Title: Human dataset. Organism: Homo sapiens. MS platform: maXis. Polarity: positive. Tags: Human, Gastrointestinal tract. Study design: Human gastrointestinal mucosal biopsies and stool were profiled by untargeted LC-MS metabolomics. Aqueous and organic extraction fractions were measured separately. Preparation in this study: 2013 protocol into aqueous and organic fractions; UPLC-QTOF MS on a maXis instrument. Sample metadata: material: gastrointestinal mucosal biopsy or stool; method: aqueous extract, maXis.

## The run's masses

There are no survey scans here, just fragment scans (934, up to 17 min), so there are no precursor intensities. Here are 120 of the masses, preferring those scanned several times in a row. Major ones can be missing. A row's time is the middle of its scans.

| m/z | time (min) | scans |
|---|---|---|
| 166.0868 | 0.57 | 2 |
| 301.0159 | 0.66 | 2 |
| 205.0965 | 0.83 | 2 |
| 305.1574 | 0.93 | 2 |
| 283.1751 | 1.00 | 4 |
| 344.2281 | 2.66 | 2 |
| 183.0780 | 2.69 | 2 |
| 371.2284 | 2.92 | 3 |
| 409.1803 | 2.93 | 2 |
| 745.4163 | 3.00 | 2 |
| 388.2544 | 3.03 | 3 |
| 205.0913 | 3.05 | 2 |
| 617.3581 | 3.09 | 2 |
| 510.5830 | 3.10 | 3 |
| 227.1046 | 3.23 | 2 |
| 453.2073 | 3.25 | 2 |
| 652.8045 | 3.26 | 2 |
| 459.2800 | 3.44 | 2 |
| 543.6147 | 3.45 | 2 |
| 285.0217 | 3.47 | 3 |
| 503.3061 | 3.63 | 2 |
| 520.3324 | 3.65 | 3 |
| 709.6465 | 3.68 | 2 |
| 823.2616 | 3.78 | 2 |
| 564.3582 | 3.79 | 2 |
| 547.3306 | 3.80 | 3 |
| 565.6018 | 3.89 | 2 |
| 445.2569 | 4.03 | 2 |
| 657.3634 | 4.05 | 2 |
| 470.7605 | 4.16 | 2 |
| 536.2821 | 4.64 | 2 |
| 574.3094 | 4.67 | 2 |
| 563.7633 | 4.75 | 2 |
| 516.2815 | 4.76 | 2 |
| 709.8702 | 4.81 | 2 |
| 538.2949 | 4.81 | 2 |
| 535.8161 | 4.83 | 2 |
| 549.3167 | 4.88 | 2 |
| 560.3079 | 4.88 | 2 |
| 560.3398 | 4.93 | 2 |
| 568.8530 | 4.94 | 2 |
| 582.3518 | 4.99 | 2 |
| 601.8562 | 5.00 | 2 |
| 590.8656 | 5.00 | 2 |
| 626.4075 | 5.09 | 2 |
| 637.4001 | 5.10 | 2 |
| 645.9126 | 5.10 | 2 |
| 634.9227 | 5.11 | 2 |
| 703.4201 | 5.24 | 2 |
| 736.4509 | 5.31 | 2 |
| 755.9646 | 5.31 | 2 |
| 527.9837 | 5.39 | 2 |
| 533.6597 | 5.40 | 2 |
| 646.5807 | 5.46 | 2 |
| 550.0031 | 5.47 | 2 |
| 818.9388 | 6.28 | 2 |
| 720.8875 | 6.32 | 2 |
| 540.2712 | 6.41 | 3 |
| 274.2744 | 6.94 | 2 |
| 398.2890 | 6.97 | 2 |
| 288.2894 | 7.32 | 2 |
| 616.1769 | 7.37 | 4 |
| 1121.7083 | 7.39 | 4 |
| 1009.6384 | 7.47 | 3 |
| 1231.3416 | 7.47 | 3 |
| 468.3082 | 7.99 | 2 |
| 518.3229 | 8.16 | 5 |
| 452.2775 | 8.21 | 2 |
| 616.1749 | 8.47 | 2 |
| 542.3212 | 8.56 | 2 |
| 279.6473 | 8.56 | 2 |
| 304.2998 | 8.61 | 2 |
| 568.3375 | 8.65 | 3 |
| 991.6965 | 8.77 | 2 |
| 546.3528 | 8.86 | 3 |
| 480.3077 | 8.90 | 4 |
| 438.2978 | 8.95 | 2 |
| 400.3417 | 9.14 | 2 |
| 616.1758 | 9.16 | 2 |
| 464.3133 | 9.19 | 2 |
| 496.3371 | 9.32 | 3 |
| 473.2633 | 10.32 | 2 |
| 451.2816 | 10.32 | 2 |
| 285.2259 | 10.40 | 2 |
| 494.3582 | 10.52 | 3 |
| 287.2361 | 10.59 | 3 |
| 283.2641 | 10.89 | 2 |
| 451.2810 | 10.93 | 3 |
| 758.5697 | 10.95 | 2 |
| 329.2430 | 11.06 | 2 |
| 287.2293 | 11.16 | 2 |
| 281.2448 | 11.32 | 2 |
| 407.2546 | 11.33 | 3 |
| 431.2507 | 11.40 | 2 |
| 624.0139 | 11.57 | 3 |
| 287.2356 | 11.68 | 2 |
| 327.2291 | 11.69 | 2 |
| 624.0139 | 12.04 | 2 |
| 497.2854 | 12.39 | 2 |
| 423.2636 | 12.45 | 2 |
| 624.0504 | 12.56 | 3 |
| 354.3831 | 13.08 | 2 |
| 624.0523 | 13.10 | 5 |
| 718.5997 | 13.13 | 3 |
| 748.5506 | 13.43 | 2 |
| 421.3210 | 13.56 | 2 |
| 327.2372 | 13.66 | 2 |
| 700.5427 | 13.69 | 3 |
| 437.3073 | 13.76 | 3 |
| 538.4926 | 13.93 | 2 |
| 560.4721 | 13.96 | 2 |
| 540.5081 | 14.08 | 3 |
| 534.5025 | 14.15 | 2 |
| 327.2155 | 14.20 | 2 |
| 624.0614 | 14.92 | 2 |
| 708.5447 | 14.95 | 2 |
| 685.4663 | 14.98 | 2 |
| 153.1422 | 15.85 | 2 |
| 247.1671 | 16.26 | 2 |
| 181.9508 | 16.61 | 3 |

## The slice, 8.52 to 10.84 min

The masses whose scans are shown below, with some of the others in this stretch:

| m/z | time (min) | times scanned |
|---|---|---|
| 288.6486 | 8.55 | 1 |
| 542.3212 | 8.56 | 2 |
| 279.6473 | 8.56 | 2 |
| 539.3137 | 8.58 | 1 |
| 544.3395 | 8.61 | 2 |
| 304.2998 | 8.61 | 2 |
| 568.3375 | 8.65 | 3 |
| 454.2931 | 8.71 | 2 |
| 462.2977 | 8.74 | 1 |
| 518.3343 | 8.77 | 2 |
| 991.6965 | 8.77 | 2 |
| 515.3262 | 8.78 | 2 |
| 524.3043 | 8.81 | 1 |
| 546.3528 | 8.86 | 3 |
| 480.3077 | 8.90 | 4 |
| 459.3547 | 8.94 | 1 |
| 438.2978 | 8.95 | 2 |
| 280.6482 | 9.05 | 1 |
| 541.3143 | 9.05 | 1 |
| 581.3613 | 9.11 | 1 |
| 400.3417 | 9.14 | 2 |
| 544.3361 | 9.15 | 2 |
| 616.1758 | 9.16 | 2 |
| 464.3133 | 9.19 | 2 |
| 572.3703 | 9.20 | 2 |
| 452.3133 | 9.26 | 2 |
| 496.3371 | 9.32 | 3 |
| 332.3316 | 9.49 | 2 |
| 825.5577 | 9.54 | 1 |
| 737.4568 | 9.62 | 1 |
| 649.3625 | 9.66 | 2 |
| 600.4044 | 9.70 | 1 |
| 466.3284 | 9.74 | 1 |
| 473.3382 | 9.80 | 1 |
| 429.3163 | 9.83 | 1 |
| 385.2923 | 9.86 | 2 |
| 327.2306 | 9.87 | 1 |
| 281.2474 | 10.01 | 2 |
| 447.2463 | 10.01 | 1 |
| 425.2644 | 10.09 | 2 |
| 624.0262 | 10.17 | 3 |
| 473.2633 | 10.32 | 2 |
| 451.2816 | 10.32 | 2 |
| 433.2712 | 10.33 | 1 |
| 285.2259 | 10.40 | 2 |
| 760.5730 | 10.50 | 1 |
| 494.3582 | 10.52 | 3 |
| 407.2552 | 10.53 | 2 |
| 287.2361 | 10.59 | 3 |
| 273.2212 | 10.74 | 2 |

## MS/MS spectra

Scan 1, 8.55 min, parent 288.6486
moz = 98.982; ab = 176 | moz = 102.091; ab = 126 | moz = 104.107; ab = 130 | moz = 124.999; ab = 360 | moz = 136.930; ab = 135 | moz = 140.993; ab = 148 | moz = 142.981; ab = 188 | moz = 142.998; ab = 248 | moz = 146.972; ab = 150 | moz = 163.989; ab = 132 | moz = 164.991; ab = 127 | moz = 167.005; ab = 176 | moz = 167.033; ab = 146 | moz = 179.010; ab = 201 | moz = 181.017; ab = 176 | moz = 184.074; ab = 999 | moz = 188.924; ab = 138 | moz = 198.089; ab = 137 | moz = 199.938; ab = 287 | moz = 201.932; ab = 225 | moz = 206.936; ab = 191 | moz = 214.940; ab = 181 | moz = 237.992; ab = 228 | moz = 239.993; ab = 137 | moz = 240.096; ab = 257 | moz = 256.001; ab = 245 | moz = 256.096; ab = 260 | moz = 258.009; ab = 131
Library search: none. No formula scored well.

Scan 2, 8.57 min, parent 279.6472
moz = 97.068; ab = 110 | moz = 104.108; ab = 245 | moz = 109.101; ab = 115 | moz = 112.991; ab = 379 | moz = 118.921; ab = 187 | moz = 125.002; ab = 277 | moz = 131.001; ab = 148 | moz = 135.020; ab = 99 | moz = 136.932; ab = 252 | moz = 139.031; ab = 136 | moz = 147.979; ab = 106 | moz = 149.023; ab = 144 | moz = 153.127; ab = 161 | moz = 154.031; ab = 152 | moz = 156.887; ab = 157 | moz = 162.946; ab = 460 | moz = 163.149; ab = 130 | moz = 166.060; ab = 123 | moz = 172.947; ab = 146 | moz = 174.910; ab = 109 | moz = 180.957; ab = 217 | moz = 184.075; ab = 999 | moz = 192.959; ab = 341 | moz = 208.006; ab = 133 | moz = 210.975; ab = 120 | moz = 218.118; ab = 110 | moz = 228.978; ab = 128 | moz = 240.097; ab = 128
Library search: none. No formula scored well.

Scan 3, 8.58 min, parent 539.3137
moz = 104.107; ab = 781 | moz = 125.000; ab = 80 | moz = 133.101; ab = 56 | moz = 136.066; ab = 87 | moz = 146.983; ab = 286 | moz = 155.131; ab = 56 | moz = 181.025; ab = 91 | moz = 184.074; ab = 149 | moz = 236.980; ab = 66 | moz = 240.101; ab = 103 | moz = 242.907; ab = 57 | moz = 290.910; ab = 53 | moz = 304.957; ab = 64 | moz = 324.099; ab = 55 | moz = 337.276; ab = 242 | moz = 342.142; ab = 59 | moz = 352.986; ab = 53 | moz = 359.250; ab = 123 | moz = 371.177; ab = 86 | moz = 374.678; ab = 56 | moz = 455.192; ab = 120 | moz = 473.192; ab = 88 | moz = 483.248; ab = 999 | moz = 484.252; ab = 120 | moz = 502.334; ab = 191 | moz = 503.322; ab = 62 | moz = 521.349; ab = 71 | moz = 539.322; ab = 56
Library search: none. No formula scored well. Precursor loses C4H8 to 483.248, C6H12O6 to 359.250. Small ions: 133.101 C10H13+, 104.107 C5H14NO+.

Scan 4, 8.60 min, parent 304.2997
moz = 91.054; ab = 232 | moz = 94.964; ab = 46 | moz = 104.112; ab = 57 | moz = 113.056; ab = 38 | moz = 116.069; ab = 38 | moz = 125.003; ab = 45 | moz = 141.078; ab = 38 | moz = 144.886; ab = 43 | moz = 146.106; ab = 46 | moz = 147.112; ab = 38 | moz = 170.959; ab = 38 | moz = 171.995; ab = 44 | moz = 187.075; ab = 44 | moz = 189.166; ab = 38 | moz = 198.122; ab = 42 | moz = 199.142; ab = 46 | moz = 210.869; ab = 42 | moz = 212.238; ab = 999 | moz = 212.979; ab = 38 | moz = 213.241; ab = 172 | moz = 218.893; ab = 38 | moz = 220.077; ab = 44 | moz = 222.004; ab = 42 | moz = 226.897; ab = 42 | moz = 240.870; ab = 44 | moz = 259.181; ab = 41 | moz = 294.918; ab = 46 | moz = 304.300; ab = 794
[M]+ of C21H38N; a weak lead is Benzododecinium, CCCCCCCCCCCC[N+](C)(C)Cc1ccccc1 or something close to it.
Peak assignments:
91.054: C7H7+
212.238: C14H30N+ loss of C7H8
304.300: precursor

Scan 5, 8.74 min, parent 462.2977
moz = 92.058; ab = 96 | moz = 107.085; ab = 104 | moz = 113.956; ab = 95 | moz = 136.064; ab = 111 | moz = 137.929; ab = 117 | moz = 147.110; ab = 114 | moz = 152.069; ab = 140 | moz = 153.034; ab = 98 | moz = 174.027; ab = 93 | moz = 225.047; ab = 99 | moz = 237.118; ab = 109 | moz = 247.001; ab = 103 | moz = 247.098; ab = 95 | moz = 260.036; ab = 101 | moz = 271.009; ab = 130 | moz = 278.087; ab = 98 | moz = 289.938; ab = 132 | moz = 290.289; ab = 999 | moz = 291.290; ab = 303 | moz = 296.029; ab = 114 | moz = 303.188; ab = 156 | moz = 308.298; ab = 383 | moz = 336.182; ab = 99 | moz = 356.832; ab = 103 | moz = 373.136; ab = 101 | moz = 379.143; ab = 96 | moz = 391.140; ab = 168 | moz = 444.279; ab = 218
Tentative composition C23H45NO6P+. This scan alone may not settle the call.

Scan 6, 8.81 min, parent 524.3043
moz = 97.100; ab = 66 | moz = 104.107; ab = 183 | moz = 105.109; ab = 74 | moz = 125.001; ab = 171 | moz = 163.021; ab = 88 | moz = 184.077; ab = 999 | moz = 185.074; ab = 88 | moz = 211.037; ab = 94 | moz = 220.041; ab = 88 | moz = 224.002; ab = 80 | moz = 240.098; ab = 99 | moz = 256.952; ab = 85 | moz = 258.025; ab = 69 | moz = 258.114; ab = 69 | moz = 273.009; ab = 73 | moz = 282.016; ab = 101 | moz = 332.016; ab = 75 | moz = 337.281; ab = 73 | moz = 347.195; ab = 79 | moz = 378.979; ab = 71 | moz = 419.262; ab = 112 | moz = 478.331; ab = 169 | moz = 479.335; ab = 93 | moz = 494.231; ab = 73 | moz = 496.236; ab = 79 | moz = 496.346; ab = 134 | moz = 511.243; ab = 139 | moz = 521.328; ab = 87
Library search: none. No formula scored well. Small ions: 104.107 C5H14NO+, 97.100 C7H13+.

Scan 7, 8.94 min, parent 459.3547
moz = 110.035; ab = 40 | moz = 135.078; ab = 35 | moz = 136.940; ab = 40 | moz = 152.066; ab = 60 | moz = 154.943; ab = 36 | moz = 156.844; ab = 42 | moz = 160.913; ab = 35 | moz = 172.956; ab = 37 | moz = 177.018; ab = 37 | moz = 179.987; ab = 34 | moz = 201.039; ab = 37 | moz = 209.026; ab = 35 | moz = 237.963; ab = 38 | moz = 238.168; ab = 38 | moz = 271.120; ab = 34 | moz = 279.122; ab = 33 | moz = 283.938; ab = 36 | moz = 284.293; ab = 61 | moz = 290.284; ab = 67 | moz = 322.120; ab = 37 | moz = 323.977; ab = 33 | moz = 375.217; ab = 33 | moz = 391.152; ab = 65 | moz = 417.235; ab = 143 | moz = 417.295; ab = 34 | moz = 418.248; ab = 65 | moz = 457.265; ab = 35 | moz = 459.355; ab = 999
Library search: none. No formula scored well.

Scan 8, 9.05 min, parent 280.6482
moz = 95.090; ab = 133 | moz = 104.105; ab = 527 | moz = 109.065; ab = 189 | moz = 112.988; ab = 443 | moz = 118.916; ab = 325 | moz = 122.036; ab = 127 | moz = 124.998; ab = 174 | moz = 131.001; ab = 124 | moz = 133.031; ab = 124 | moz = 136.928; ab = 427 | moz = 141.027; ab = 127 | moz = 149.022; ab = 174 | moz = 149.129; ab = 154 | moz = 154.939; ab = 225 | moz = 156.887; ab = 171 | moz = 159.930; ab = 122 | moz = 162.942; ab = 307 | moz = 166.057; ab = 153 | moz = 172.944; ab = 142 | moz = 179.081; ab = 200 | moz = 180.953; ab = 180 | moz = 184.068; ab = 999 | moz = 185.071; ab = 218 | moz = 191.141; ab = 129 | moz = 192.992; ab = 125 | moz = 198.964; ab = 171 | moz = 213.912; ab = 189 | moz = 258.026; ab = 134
Likely inorganic or metal-containing ion. This scan alone may not settle the call.

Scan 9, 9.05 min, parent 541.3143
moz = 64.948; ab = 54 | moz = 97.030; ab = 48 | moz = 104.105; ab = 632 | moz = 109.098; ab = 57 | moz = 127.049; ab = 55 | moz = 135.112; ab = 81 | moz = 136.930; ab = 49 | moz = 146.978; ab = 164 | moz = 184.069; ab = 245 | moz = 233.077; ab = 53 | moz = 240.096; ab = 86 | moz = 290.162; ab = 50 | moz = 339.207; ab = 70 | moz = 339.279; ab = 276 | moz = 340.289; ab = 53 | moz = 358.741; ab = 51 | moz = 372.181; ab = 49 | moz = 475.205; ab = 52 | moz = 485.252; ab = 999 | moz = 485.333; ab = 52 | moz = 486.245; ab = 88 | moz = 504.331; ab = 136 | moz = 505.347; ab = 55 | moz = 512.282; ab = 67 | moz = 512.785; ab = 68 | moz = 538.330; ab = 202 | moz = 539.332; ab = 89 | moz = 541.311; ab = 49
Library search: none. No formula scored well. Precursor loses C4H8 to 485.252. Small ions: 104.105 C5H14NO+.

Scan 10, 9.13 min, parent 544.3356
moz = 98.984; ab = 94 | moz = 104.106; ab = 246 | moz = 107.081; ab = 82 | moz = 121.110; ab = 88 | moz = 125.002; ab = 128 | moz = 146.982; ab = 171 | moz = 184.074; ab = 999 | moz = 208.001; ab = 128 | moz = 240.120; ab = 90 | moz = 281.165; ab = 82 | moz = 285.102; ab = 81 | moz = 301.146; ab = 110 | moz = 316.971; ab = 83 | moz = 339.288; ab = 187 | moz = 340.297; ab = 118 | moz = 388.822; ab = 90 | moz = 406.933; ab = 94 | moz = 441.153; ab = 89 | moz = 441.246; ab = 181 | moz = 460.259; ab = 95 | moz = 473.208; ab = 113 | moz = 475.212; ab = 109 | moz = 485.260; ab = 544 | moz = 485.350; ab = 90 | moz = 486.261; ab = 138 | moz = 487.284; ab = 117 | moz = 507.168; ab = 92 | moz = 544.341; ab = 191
Tentative composition C26H52NNaO7P+.
Peak assignments:
104.106: C5H14NO+
146.982: C2H5NaO4P+
485.260: C23H43NaO7P+ loss of C3H9N
544.341: precursor

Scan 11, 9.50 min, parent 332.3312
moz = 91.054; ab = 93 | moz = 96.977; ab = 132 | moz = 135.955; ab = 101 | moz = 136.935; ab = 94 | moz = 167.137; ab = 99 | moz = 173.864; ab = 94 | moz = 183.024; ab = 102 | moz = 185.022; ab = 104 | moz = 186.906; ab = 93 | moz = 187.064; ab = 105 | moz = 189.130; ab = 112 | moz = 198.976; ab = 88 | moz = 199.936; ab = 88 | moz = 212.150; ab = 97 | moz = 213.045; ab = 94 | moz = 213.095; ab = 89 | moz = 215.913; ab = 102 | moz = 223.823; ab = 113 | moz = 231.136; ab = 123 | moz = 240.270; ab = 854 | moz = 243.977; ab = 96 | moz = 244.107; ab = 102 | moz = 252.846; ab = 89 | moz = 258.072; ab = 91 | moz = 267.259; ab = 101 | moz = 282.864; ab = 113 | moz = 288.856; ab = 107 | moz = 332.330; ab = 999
[M]+ of C23H42N; a weak lead is Benzyl-dimethyl-tetradecylammonium, CCCCCCCCCCCCCC[N+](C)(C)Cc1ccccc1 or something close to it.

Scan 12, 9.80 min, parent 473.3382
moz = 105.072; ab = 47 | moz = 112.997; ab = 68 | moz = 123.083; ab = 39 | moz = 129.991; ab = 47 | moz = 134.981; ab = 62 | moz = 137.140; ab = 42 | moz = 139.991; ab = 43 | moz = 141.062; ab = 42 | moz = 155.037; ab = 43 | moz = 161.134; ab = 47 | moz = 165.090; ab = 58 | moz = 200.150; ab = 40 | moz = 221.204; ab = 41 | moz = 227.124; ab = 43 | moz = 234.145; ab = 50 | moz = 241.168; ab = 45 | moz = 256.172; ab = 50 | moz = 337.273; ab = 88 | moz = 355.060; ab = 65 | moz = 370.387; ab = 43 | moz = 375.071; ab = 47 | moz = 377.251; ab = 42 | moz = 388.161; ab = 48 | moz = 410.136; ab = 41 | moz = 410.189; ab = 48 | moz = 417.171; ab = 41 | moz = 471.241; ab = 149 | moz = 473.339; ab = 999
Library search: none. No formula scored well.

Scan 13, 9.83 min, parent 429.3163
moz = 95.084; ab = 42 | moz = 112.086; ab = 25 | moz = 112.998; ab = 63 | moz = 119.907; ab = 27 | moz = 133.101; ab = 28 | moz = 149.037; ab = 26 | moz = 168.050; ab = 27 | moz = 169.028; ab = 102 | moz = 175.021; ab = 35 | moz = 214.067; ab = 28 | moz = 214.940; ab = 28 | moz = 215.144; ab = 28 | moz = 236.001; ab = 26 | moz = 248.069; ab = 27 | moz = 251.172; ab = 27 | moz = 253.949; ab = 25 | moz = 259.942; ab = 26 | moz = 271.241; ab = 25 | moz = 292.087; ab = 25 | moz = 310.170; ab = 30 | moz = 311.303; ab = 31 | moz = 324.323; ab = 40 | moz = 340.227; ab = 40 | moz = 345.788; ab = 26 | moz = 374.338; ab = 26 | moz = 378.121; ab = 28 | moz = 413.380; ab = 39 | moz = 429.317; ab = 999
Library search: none. No formula scored well. Small ions: 133.101 C10H13+.

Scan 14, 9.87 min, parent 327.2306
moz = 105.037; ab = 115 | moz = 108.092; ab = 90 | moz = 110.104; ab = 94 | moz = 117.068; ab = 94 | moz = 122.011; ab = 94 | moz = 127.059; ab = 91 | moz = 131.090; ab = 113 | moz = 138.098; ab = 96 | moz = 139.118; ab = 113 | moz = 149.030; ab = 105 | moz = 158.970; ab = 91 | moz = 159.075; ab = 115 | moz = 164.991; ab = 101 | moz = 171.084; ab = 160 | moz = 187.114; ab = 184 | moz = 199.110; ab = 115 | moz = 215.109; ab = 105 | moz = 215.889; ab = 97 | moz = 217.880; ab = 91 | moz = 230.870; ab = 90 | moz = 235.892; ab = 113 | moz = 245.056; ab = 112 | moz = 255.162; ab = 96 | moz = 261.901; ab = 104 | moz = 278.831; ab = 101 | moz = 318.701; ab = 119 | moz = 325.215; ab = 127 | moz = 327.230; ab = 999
Tentative composition C20H32NaO2+. This ion alone may not settle the call. Some main peaks are unassigned, so the spectrum may be mixed.

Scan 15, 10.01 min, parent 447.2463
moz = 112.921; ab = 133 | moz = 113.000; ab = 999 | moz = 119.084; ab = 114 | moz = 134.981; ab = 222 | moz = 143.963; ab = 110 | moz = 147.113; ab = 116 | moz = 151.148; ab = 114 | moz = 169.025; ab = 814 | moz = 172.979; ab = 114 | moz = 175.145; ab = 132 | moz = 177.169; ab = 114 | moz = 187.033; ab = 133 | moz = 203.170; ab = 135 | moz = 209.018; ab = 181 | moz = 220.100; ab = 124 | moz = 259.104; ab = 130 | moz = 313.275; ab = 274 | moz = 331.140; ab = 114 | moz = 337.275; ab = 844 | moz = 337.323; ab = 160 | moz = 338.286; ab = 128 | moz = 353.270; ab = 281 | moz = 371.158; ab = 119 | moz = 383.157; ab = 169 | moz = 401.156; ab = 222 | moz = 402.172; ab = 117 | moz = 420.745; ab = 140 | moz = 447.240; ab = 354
Tentative composition C20H41NaO7P+. The call may need more than this one scan.

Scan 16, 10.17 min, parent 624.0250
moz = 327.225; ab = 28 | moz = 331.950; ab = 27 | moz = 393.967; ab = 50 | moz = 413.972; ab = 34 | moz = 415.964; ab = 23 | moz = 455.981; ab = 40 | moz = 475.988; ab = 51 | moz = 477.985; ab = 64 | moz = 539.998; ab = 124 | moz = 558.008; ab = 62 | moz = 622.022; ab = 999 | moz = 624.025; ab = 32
Likely inorganic or metal-containing ion. This scan alone may not settle the call.

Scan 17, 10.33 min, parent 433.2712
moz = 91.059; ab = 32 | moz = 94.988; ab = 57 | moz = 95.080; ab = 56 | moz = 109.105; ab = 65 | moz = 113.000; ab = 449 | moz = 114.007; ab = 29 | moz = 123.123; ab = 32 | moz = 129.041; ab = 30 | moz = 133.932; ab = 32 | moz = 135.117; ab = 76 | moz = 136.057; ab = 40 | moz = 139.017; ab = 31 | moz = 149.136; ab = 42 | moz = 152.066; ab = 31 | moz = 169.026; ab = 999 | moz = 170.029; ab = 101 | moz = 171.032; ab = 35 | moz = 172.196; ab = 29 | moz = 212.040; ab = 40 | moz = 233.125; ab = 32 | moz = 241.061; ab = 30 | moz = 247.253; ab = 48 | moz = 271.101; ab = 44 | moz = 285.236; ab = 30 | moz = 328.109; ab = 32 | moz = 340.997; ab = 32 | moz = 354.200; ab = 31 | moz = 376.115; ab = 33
Tentative composition C22H42O6P+.
Peak assignments:
94.988: CH4O3P+
113.000: CH6O4P+
135.117: C10H15+
169.026: C4H10O5P+

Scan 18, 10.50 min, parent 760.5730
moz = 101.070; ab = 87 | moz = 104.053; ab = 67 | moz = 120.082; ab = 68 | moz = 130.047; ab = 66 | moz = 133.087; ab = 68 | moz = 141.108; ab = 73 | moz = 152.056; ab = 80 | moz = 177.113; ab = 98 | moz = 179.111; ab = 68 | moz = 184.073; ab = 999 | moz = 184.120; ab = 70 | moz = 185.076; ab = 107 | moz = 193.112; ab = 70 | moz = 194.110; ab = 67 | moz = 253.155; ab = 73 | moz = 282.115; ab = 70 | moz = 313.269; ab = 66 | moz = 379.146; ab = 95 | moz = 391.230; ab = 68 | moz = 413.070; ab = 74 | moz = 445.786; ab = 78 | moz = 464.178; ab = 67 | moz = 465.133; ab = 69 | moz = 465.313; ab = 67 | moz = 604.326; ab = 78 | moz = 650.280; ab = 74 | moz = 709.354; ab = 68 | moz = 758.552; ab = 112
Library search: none. No formula scored well. Small ions: 120.082 C8H10N+, 101.070 C4H9N2O+.

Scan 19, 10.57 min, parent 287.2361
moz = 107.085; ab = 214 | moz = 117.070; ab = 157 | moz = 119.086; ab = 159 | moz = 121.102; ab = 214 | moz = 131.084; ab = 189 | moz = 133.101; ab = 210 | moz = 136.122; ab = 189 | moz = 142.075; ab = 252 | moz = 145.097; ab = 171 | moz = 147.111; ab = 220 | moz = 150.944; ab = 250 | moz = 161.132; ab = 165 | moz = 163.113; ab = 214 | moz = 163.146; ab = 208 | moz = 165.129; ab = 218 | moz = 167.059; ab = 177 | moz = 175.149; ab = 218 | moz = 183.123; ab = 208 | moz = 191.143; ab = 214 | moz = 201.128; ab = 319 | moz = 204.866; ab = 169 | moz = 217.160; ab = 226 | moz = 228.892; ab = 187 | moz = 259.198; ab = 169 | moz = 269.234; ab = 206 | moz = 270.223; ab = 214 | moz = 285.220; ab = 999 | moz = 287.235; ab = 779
Ion formula C20H31O+; adduct and structure open. Some main peaks are unassigned, so the spectrum may be mixed.

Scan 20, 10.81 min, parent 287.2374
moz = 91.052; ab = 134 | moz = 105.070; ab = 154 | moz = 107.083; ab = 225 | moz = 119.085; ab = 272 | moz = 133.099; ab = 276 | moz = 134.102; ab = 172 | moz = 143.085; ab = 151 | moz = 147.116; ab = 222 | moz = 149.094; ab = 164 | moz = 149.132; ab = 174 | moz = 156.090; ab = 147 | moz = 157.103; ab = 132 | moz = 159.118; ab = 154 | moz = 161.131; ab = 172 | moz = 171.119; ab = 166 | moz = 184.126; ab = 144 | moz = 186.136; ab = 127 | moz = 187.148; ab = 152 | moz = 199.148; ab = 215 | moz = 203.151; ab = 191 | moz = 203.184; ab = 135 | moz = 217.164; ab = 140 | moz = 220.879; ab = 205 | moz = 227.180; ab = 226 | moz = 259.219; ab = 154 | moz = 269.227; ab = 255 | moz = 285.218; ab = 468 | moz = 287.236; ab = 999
Tentative composition C20H31O+.

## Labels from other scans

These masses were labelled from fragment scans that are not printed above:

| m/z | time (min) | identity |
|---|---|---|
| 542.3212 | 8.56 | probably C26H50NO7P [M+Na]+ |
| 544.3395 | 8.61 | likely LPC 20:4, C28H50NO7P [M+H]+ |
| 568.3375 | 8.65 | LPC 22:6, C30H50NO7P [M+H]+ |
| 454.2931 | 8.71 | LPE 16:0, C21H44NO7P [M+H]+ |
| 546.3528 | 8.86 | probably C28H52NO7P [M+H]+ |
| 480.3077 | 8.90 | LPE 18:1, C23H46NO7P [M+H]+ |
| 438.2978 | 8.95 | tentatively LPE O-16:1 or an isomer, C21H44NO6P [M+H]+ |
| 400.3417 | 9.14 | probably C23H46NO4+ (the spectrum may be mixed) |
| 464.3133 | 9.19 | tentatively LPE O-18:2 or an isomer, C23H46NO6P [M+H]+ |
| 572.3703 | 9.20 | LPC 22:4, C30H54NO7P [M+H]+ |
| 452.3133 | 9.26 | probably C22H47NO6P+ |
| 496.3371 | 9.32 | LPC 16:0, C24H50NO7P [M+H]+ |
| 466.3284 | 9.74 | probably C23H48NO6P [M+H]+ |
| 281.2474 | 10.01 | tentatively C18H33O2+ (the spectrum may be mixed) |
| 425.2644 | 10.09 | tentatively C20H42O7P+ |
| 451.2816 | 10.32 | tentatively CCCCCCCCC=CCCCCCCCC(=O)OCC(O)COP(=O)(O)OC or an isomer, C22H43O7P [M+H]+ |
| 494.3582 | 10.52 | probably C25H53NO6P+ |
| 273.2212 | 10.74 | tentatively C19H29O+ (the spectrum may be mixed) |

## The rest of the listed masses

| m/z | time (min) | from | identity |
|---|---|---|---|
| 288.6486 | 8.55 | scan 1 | unknown |
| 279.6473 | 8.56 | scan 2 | unknown |
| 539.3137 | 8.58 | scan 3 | unknown |
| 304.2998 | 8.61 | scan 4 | tentatively Benzododecinium or an isomer, C21H38N [M]+, usually a lab contaminant |
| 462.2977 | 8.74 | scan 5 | tentatively C23H45NO6P+ |
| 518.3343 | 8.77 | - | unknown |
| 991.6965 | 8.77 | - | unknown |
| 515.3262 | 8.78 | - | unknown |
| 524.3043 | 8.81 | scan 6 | unknown |
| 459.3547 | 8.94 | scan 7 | unknown |
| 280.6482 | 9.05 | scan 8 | probably an inorganic or metal-containing ion |
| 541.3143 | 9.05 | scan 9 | unknown |
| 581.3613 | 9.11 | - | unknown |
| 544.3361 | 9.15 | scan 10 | tentatively C26H52NNaO7P+ |
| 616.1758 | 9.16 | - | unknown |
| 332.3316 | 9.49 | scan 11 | tentatively Benzyl-dimethyl-tetradecylammonium or an isomer, C23H42N [M]+, usually a lab contaminant |
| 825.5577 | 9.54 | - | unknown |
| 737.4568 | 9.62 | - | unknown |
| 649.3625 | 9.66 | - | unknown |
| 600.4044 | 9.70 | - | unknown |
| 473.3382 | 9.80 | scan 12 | unknown |
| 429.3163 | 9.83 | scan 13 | unknown |
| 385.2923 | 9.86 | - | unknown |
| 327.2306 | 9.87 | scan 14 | tentatively C20H32NaO2+ (the spectrum may be mixed) |
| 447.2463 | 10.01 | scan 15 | tentatively C20H41NaO7P+ |
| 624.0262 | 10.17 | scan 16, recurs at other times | probably an inorganic or metal-containing ion (perhaps background, or a peak's tail) |
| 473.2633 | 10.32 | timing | probably [M+Na]+ of the molecule that gives 451.2816 (tentatively CCCCCCCCC=CCCCCCCCC(=O)OCC(O)COP(=O)(O)OC or an isomer) |
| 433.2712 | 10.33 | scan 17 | tentatively C22H42O6P+ |
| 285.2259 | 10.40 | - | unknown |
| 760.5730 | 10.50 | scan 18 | unknown |
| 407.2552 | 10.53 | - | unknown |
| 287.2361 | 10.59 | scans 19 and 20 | probably C20H31O+ (the spectrum may be mixed) |

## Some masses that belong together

- At 10.32 min, 2 masses probably come from one molecule, tentatively CCCCCCCCC=CCCCCCCCC(=O)OCC(O)COP(=O)(O)OC or an isomer (C22H43O7P): 451.2816 [M+H]+ and 473.2633 [M+Na]+.